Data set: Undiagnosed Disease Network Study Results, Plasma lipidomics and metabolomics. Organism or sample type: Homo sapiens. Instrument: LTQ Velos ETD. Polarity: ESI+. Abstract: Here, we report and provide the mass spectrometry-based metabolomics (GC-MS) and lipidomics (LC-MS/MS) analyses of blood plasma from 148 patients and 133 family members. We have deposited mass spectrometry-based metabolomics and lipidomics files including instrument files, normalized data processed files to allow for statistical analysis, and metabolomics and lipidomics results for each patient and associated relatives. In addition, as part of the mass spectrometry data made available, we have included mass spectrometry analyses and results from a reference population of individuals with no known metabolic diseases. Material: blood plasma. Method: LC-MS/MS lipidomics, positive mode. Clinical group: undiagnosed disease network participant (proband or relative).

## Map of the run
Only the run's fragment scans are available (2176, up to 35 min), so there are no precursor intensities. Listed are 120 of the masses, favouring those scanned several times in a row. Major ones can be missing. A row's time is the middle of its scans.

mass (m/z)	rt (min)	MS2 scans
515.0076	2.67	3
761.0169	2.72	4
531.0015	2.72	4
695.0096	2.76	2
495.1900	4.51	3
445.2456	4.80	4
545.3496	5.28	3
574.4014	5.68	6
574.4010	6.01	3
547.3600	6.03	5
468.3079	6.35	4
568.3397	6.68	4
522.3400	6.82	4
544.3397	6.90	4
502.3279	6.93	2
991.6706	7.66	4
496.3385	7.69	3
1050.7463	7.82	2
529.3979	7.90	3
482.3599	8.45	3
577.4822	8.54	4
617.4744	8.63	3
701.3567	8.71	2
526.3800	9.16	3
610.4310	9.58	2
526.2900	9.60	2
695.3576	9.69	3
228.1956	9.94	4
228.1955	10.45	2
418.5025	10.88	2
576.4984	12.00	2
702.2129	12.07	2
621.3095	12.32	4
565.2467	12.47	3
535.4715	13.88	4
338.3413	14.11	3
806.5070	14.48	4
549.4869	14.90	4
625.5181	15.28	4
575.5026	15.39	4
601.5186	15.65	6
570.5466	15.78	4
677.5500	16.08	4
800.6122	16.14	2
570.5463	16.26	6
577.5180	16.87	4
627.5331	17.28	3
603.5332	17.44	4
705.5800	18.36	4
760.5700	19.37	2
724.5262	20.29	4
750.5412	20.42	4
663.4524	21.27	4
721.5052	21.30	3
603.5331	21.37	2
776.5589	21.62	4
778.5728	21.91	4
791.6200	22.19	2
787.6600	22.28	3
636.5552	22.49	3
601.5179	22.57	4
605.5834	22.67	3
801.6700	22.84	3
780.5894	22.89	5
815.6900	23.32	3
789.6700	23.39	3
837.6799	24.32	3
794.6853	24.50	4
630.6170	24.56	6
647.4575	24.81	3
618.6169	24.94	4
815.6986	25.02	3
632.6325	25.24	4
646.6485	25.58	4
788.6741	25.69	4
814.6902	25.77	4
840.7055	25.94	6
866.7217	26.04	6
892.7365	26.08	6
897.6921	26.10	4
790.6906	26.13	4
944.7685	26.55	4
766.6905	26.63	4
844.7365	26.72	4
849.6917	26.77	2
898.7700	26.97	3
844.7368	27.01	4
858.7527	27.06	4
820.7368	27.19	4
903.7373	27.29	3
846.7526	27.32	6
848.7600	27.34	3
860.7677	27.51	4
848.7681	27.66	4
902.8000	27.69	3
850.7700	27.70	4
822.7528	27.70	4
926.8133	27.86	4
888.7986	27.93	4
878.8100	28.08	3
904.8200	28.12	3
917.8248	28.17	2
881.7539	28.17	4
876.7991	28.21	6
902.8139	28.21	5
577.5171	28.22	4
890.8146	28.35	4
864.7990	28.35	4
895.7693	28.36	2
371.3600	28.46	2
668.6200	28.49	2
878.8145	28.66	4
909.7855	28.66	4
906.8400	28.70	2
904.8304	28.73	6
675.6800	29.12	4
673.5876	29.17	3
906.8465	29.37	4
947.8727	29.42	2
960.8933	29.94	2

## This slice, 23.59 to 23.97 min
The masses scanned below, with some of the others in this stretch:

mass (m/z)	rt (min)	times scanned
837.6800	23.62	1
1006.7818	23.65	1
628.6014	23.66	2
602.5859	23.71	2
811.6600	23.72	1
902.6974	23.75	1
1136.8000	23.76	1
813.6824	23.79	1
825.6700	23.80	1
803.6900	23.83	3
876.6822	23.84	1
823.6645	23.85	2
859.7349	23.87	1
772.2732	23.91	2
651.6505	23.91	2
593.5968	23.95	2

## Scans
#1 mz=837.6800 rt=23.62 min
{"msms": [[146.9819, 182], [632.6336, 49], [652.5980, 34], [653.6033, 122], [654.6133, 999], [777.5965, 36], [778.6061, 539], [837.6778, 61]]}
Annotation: Likely the lipid SM 42:1;O2 (C47H95N2O6P, [M+Na]+).
Peak assignments: 837.6778 C47H95N2NaO6P+ precursor; 778.6061 C44H86NNaO6P+ (C3H9N lost); 654.6133 C42H81NNaO2+; 146.9819 C2H5NaO4P+

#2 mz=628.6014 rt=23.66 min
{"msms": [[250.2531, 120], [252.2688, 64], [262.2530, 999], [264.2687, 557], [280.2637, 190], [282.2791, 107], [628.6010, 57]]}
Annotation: The ion is C42H78NO2+.
Peak assignments: 628.6010 C42H78NO2+ precursor; 282.2791 C18H36NO+; 280.2637 C18H34NO+; 264.2687 C18H34N+; 262.2530 C18H32N+; 252.2688 C17H34N+; 250.2531 C17H32N+

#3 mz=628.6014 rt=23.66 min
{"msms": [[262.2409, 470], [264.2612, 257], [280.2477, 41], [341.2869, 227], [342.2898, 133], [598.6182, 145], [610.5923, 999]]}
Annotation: The ion is C42H78NO2+. A better scan would help confirm this.

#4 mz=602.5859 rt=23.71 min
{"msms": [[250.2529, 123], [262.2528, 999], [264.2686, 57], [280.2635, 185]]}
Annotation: The ion is C40H76NO2+. Likely class: Fatty Acyls.
Peak assignments: 280.2635 C18H34NO+; 264.2686 C18H34N+; 262.2528 C18H32N+; 250.2529 C17H32N+

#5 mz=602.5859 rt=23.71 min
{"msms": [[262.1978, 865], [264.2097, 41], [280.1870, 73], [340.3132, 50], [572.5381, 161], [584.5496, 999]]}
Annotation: The ion is C40H76NO2+. A better scan would help confirm this.

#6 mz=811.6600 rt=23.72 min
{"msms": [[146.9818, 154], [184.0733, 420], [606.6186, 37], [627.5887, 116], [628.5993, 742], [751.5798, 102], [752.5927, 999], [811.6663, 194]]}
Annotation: Likely the lipid SM 40:0;O2 (C45H93N2O6P, [M+Na]+).
Peak assignments: 811.6663 C45H93N2NaO6P+ precursor; 752.5927 C42H84NNaO6P+ (C3H9N lost); 628.5993 C40H79NNaO2+; 146.9818 C2H5NaO4P+

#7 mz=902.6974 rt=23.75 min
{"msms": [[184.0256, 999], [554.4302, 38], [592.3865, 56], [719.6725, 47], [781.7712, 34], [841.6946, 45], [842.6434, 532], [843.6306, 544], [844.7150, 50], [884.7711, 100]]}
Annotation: Tentative composition C54H97NO7P+. A better scan would help confirm this.

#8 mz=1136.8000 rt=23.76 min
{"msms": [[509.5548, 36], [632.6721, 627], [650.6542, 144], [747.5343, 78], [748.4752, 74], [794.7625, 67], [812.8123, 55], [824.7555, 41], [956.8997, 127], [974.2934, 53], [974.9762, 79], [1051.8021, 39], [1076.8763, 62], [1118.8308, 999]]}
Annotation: Tentative composition C60H114NO18+. A better scan would help confirm this. Some main peaks are unassigned, so the spectrum may be mixed.

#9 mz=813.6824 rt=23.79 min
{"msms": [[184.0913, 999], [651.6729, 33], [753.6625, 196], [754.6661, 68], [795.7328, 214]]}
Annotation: The ion is C47H94N2O6P+. A better scan would help confirm this. Some main peaks are unassigned, so the spectrum may be mixed.

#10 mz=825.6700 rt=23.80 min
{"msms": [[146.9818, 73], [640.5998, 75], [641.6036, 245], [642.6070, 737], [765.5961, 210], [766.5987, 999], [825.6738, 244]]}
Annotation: Tentative composition C46H93N2NaO6P+. What was isolated is the M+2 isotope of that ion.

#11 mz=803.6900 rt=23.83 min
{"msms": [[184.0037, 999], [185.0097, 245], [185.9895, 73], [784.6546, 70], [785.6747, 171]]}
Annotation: Tentative composition C46H94N2O6P+. What was isolated is the M+2 isotope of that ion.

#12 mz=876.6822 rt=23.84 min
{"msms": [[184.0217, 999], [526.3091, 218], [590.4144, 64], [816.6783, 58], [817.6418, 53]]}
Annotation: Tentative composition C52H95NO7P+. A better scan would help confirm this. Some main peaks are unassigned, so the spectrum may be mixed.

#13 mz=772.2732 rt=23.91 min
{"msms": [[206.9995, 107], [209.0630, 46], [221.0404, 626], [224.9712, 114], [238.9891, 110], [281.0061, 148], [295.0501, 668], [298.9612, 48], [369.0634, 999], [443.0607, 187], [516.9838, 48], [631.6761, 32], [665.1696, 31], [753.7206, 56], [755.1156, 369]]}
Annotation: Likely siloxane background ion. A better scan would help confirm this.

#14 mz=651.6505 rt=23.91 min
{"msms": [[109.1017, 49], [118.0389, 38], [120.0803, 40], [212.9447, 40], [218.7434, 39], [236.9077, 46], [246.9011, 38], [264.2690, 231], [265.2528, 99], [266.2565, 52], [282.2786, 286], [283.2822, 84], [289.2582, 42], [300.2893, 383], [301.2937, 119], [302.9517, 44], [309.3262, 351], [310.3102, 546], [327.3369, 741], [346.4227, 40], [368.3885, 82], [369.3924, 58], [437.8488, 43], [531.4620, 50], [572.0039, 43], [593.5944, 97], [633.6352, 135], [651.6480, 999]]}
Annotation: Likely inorganic or metal-containing ion. A better scan would help confirm this.

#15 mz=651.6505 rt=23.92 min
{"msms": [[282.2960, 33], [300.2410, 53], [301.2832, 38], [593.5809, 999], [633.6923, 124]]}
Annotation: Likely inorganic or metal-containing ion. A better scan would help confirm this.

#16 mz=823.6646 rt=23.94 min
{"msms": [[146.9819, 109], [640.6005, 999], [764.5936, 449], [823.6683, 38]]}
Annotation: Ion C46H93N2NaO6P+, likely [M+Na]+ of C46H93N2O6P; structure open. Likely class: Sphingolipids.
Peak assignments: 823.6683 C46H93N2NaO6P+ precursor; 764.5936 C43H84NNaO6P+ (C3H9N lost); 146.9819 C2H5NaO4P+

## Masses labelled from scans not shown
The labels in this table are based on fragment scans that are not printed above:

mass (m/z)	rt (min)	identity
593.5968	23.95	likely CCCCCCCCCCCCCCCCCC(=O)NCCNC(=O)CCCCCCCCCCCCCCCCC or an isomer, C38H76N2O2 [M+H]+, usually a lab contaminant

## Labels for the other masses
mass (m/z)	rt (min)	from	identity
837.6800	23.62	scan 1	likely SM 42:1;O2, C47H95N2O6P [M+Na]+
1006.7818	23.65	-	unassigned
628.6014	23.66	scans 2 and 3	C42H78NO2+
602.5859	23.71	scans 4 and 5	C40H76NO2+
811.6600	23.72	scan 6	likely SM 40:0;O2, C45H93N2O6P [M+Na]+
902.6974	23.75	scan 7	tentatively C54H97NO7P+
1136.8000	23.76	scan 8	tentatively C60H114NO18+ (the spectrum may be mixed)
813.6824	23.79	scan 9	probably C47H94N2O6P+ (the spectrum may be mixed)
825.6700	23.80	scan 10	perhaps an isotope peak of C46H93N2NaO6P+
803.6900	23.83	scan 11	perhaps an isotope peak of C46H94N2O6P+
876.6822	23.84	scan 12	tentatively C52H95NO7P+ (the spectrum may be mixed)
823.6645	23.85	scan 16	probably C46H93N2O6P [M+Na]+
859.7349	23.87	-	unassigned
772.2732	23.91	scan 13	probably a siloxane background ion
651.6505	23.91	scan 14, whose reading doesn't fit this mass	unassigned